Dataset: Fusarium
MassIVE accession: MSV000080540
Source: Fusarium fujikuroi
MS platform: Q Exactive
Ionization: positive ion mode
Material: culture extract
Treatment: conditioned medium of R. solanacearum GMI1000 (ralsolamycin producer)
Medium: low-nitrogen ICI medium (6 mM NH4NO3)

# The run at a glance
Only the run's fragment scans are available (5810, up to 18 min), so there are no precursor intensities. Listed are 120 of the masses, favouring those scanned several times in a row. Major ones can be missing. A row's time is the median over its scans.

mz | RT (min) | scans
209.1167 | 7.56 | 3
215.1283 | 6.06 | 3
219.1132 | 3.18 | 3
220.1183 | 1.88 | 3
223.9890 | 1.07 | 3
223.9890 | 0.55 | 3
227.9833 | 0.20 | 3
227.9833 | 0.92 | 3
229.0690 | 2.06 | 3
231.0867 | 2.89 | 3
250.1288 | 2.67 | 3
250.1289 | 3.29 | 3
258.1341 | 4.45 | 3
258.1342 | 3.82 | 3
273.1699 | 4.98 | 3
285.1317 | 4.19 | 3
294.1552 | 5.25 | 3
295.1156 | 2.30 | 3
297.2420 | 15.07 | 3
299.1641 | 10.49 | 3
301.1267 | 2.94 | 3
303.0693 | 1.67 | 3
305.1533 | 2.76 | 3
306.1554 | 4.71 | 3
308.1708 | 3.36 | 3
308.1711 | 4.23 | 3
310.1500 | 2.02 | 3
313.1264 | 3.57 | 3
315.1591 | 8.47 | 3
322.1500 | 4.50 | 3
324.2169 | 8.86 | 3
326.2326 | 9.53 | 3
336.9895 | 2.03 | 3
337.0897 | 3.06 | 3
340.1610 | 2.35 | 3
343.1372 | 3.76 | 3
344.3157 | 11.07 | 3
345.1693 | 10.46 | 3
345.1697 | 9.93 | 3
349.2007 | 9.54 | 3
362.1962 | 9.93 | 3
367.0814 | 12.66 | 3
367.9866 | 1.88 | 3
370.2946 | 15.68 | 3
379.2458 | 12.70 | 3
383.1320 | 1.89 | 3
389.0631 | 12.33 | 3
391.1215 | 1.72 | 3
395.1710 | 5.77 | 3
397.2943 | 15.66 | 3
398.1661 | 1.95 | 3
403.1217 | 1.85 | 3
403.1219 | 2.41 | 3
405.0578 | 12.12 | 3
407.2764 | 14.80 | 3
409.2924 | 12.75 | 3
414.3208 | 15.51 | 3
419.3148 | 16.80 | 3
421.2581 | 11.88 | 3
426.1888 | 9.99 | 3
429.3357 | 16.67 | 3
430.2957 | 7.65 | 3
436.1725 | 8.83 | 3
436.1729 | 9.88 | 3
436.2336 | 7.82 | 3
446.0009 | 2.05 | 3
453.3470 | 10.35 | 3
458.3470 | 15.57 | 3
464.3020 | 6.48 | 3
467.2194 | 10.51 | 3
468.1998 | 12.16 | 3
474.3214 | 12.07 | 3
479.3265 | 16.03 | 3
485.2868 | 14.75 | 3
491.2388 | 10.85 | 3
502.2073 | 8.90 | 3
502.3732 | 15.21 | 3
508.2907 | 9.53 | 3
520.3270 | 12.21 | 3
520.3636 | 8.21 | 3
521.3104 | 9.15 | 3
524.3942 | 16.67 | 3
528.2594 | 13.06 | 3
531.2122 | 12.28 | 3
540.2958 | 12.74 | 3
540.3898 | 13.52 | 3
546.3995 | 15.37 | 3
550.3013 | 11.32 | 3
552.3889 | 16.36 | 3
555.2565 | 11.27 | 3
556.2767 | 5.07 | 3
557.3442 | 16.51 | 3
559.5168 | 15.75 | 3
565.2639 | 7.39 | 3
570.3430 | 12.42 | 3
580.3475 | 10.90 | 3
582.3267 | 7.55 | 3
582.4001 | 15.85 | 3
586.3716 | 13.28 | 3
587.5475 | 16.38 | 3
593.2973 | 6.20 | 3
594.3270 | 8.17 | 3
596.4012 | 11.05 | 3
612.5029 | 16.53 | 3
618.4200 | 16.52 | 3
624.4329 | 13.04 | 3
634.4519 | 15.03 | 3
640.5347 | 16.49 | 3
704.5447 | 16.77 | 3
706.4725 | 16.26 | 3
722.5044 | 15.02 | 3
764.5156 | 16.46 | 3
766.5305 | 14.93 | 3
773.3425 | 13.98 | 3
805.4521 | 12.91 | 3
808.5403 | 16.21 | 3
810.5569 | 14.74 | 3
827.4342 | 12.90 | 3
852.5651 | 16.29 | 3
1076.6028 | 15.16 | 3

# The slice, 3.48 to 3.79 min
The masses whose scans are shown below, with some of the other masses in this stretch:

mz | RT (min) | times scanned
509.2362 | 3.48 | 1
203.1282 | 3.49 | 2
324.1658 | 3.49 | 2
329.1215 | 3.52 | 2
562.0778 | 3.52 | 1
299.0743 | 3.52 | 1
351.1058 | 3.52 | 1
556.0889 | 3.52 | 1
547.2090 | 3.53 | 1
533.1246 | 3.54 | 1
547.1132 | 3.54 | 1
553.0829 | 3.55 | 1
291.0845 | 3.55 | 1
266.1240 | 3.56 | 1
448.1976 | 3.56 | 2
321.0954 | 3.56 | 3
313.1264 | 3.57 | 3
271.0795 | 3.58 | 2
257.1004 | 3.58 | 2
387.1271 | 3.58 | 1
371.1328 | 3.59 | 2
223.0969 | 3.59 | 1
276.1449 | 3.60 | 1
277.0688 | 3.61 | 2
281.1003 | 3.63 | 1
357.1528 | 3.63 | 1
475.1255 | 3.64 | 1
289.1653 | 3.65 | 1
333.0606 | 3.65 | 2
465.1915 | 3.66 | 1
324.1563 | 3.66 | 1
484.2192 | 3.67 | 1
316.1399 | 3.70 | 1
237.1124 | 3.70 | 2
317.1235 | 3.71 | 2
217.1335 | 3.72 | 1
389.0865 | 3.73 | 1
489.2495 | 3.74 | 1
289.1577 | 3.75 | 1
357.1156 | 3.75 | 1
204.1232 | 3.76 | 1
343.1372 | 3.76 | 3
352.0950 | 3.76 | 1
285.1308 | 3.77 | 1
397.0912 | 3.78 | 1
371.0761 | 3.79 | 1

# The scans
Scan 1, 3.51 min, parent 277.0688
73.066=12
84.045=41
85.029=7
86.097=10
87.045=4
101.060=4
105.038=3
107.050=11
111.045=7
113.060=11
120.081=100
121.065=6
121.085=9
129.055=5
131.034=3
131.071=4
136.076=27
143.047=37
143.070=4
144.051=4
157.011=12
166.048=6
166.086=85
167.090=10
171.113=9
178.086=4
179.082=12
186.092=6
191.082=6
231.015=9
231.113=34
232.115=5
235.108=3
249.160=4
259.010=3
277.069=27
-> Small ions: 113.060 C6H9O2+, 111.045 C6H7O2+, 107.050 C7H7O+, 86.097 C5H12N+, 85.029 C4H5O2+, 84.045 C4H6NO+, 73.066 C4H9O+.

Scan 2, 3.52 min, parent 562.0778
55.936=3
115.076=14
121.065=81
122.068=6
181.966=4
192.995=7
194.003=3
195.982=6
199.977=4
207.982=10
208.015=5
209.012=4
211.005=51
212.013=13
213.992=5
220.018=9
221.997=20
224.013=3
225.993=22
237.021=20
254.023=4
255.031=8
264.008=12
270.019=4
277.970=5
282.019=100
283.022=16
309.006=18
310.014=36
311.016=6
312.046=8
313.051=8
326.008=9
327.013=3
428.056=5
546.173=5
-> Small ions: 115.076 C6H11O2+.

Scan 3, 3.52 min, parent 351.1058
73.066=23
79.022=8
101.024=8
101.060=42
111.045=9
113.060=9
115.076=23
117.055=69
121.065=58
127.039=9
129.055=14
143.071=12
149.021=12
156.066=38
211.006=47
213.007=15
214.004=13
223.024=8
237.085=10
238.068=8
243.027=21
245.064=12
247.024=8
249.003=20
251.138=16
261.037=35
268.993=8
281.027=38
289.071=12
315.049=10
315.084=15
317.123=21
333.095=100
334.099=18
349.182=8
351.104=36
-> Small ions: 129.055 C6H9O3+, 117.055 C5H9O3+, 115.076 C6H11O2+, 111.045 C6H7O2+, 101.060 C5H9O2+, 101.024 C4H5O3+, 73.066 C4H9O+.

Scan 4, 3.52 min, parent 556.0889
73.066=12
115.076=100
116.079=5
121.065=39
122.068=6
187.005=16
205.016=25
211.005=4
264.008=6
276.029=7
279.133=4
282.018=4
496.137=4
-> Small ions: 115.076 C6H11O2+, 73.066 C4H9O+.

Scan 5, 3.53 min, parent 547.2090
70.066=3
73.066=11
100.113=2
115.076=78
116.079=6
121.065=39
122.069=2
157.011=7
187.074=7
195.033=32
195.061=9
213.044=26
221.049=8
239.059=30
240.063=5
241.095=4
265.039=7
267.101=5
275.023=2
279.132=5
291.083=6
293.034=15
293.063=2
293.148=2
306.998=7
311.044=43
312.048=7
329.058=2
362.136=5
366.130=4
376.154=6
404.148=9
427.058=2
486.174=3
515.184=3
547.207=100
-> Small ions: 115.076 C6H11O2+, 73.066 C4H9O+.

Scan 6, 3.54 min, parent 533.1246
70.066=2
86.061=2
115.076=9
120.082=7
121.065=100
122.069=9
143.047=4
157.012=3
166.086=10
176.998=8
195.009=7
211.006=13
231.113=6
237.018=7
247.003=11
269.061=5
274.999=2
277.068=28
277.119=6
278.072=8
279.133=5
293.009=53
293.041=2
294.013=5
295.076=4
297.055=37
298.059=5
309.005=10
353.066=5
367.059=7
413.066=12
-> Small ions: 120.082 C8H10N+, 115.076 C6H11O2+.

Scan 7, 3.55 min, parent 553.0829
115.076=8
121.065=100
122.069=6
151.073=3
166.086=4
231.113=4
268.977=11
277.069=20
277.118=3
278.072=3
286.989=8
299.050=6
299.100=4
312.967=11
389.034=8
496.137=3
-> Small ions: 115.076 C6H11O2+.

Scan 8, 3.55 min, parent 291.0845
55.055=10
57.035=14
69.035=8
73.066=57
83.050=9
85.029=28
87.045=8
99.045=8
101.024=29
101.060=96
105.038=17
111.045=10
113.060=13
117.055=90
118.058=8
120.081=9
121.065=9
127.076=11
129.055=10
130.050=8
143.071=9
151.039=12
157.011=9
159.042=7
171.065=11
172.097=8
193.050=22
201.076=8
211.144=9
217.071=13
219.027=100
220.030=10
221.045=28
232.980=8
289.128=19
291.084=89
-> Best ion formula, uncertain: C13H16NaO6+. Another ion of the same compound would help confirm this. Confidence 0.56.
Assigned peaks:
  55.055 = C4H7+
  57.035 = C3H5O+
  69.035 = C4H5O+
  73.066 = C4H9O+
  83.050 = C5H7O+
  85.029 = C4H5O2+
  87.045 = C4H7O2+
  99.045 = C5H7O2+
  101.024 = C4H5O3+
  101.060 = C5H9O2+
  111.045 = C6H7O2+
  113.060 = C6H9O2+
  117.055 = C5H9O3+
  127.076 = C7H11O2+
  129.055 = C6H9O3+
  143.071 = C7H11O3+
  151.039 = C8H7O3+
  157.011 = C4H6NaO5+
  159.042 = C8H8NaO2+
  171.065 = C8H11O4+
  193.050 = C10H9O4+ (C3H7NaO2 lost)
  201.076 = C9H13O5+ (C4H3NaO lost)
  217.071 = C9H13O6+ (C4H3Na lost)
  219.027 = C9H8NaO5+ (C4H8O lost)
  221.045 = C11H9O5+
  291.084 = C13H16NaO6+ (precursor)

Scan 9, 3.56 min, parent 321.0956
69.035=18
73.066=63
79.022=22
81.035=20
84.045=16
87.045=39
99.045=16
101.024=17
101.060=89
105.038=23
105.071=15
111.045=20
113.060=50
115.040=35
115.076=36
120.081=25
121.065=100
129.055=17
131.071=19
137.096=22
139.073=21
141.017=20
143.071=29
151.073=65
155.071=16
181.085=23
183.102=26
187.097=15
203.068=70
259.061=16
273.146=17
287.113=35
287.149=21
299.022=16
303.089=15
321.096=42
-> Small ions: 155.071 C8H11O3+, 143.071 C7H11O3+, 131.071 C6H11O3+, 129.055 C6H9O3+, 120.081 C8H10N+, 115.076 C6H11O2+, 115.040 C5H7O3+, 113.060 C6H9O2+, 111.045 C6H7O2+, 105.071 C8H9+, 101.060 C5H9O2+, 101.024 C4H5O3+, 99.045 C5H7O2+, 87.045 C4H7O2+, 84.045 C4H6NO+, 81.035 C5H5O+, 73.066 C4H9O+.

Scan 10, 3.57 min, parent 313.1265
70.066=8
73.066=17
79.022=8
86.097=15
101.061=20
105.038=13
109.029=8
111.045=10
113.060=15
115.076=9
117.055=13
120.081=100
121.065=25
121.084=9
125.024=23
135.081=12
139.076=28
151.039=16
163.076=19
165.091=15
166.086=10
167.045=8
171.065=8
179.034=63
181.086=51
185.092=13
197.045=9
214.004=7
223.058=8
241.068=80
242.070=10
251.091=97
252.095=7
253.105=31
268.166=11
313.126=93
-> Neutral losses: C5H8O4 to 181.086. Small ions: 120.081 C8H10N+, 117.055 C5H9O3+, 115.076 C6H11O2+, 111.045 C6H7O2+, 109.029 C6H5O2+, 101.061 C5H9O2+, 86.097 C5H12N+, 73.066 C4H9O+, 70.066 C4H8N+.

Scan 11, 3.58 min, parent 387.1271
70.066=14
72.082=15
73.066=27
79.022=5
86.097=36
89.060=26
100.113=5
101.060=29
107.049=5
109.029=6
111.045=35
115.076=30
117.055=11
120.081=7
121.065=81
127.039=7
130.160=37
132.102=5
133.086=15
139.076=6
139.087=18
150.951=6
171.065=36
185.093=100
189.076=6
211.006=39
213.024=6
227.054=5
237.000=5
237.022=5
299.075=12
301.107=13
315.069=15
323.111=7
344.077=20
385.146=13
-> Small ions: 139.076 C8H11O2+, 132.102 C6H14NO2+, 130.160 C8H20N+, 127.039 C6H7O3+, 120.081 C8H10N+, 117.055 C5H9O3+, 115.076 C6H11O2+, 111.045 C6H7O2+, 109.029 C6H5O2+, 101.060 C5H9O2+, 100.113 C6H14N+, 89.060 C4H9O2+, 86.097 C5H12N+, 73.066 C4H9O+, 72.082 C4H10N+, 70.066 C4H8N+.

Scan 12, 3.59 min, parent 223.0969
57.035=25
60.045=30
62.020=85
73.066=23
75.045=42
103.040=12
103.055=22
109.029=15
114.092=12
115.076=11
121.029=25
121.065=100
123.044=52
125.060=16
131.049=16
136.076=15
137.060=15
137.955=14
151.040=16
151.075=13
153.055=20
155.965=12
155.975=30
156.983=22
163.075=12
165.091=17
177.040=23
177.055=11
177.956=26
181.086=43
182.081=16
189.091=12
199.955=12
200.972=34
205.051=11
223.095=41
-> The ion is C12H15O4+. Confidence 0.94.
Assigned peaks:
  57.035 = C3H5O+
  73.066 = C4H9O+
  75.045 = C3H7O2+
  103.040 = C4H7O3+
  103.055 = C8H7+
  109.029 = C6H5O2+
  115.076 = C6H11O2+
  121.029 = C7H5O2+
  123.044 = C7H7O2+
  125.060 = C7H9O2+ (C5H6O2 lost)
  131.049 = C9H7O+ (C3H8O3 lost)
  137.060 = C8H9O2+ (C4H6O2 lost)
  151.040 = C8H7O3+ (C4H8O lost)
  151.075 = C9H11O2+ (C3H4O2 lost)
  153.055 = C8H9O3+ (C4H6O lost)
  163.075 = C10H11O2+ (C2H4O2 lost)
  165.091 = C10H13O2+ (C2H2O2 lost)
  177.055 = C10H9O3+ (C2H6O lost)
  181.086 = C10H13O3+ (C2H2O lost)
  223.095 = C12H15O4+ (precursor)

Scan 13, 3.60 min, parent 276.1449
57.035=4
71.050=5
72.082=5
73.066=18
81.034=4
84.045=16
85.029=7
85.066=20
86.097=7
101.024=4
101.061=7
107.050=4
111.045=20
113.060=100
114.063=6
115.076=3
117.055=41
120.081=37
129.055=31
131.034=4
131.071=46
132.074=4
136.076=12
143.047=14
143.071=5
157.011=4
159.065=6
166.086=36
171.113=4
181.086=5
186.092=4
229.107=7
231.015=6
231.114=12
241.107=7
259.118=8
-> Best ion formula, uncertain: C12H22NO6+. Confidence 0.60.
Assigned peaks:
  57.035 = C3H5O+
  71.050 = C4H7O+
  72.082 = C4H10N+
  73.066 = C4H9O+
  84.045 = C4H6NO+
  85.029 = C4H5O2+
  85.066 = C5H9O+
  86.097 = C5H12N+
  101.024 = C4H5O3+
  101.061 = C5H9O2+
  111.045 = C6H7O2+
  113.060 = C6H9O2+
  117.055 = C5H9O3+
  120.081 = C8H10N+
  129.055 = C6H9O3+
  131.071 = C6H11O3+
  136.076 = C8H10NO+
  143.071 = C7H11O3+
  159.065 = C7H11O4+
  166.086 = C9H12NO2+
  181.086 = C10H13O3+
  229.107 = C11H17O5+ (CH5NO lost)
  241.107 = C12H17O5+ (H2O + NH3 lost)
  259.118 = C12H19O6+ (NH3 lost)

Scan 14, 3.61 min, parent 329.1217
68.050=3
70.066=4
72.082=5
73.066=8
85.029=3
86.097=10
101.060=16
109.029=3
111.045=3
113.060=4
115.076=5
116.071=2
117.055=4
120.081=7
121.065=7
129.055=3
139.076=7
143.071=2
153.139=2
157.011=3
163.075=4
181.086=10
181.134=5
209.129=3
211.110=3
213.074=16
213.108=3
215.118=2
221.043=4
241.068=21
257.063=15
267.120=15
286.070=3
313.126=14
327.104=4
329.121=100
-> Small ions: 129.055 C6H9O3+, 120.081 C8H10N+, 117.055 C5H9O3+, 116.071 C5H10NO2+, 115.076 C6H11O2+, 113.060 C6H9O2+, 111.045 C6H7O2+, 109.029 C6H5O2+, 101.060 C5H9O2+, 86.097 C5H12N+, 85.029 C4H5O2+, 73.066 C4H9O+, 72.082 C4H10N+, 70.066 C4H8N+, 68.050 C4H6N+.

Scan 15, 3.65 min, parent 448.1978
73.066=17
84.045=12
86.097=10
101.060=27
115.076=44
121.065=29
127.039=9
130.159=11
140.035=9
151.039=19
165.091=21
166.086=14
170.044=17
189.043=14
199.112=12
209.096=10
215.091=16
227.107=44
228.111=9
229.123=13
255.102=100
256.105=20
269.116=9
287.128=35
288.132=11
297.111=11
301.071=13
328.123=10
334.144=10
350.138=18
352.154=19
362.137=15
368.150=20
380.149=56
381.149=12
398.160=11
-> Likely formula C23H29NO8 ([M+H]+, ion C23H30NO8+). This scan alone may not settle the call. Confidence 0.74.
Assigned peaks:
  73.066 = C4H9O+
  84.045 = C4H6NO+
  86.097 = C5H12N+
  101.060 = C5H9O2+
  115.076 = C6H11O2+
  127.039 = C6H7O3+
  130.159 = C8H20N+
  140.035 = C6H6NO3+
  151.039 = C8H7O3+
  165.091 = C10H13O2+
  166.086 = C9H12NO2+
  170.044 = C7H8NO4+
  189.043 = C10H7NO3+•
  199.112 = C14H15O+
  209.096 = C15H13O+
  227.107 = C15H15O2+
  229.123 = C15H17O2+
  255.102 = C16H15O3+
  287.128 = C17H19O4+
  297.111 = C18H17O4+
  301.071 = C16H13O6+
  334.144 = C21H20NO3+
  350.138 = C21H20NO4+
  352.154 = C21H22NO4+
  362.137 = C19H22O7+•
  368.150 = C21H22NO5+
  380.149 = C22H22NO5+
  398.160 = C22H24NO6+

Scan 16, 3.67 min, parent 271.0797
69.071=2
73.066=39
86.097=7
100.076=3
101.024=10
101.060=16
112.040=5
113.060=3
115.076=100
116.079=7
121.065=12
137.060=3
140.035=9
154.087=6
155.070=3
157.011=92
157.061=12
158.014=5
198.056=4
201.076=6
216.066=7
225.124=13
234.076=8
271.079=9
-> Small ions: 140.035 C6H6NO3+, 115.076 C6H11O2+, 101.060 C5H9O2+, 101.024 C4H5O3+, 73.066 C4H9O+.

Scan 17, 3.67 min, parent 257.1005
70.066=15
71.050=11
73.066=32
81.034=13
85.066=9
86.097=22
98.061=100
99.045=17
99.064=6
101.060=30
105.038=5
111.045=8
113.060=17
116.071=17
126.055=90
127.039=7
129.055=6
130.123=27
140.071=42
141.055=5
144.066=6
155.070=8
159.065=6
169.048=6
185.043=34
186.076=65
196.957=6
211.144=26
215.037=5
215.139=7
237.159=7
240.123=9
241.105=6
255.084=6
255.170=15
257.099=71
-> Small ions: 129.055 C6H9O3+, 126.055 C6H8NO2+, 116.071 C5H10NO2+, 113.060 C6H9O2+, 101.060 C5H9O2+, 99.045 C5H7O2+, 98.061 C5H8NO+, 86.097 C5H12N+, 85.066 C5H9O+, 81.034 C5H5O+, 73.066 C4H9O+, 71.050 C4H7O+, 70.066 C4H8N+.

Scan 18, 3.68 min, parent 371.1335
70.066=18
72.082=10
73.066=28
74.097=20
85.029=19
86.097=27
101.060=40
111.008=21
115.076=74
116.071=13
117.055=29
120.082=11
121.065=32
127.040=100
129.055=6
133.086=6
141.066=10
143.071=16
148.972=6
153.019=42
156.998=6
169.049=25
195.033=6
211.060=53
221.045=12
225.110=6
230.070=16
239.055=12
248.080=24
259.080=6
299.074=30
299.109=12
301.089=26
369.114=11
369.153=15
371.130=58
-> Small ions: 141.066 C6H9N2O2+, 129.055 C6H9O3+, 127.040 C6H7O3+, 120.082 C8H10N+, 117.055 C5H9O3+, 116.071 C5H10NO2+, 115.076 C6H11O2+, 111.008 C5H3O3+, 101.060 C5H9O2+, 86.097 C5H12N+, 85.029 C4H5O2+, 74.097 C4H12N+, 73.066 C4H9O+, 72.082 C4H10N+, 70.066 C4H8N+.

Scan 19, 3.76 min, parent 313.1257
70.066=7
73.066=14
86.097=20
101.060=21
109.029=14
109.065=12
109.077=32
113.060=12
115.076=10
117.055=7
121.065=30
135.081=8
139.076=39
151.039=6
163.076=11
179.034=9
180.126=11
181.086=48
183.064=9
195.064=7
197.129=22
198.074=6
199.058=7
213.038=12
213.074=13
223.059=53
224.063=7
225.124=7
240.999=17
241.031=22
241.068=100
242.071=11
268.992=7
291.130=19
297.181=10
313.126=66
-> Small ions: 117.055 C5H9O3+, 115.076 C6H11O2+, 113.060 C6H9O2+, 109.077 C6H9N2+, 109.065 C7H9O+, 109.029 C6H5O2+, 101.060 C5H9O2+, 86.097 C5H12N+, 73.066 C4H9O+, 70.066 C4H8N+.

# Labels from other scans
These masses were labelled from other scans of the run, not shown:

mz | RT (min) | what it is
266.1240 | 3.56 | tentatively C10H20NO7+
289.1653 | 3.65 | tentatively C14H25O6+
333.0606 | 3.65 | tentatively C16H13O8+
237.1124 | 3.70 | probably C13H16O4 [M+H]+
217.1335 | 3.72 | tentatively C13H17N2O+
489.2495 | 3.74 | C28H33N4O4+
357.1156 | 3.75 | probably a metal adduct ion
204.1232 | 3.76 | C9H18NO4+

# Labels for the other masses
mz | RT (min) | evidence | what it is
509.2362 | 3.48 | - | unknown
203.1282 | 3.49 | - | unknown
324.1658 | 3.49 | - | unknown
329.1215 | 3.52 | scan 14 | unknown
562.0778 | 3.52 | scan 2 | unknown
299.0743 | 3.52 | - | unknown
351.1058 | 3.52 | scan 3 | unknown
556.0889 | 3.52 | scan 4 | unknown
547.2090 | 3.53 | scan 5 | unknown
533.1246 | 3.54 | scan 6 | unknown
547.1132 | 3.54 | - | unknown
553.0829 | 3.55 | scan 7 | unknown
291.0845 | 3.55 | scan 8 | tentatively C13H16NaO6+
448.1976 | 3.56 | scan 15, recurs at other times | probably C23H29NO8 [M+H]+ (perhaps background, or a peak's tail)
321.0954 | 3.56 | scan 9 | unknown
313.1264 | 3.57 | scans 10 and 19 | unknown
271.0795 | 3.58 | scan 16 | unknown
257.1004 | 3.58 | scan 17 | unknown
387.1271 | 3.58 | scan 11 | unknown
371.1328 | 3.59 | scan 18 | unknown
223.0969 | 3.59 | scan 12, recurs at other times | C12H15O4+ (perhaps background, or a peak's tail)
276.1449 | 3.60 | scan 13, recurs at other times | tentatively C12H22NO6+ (perhaps background, or a peak's tail)
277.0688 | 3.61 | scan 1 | unknown
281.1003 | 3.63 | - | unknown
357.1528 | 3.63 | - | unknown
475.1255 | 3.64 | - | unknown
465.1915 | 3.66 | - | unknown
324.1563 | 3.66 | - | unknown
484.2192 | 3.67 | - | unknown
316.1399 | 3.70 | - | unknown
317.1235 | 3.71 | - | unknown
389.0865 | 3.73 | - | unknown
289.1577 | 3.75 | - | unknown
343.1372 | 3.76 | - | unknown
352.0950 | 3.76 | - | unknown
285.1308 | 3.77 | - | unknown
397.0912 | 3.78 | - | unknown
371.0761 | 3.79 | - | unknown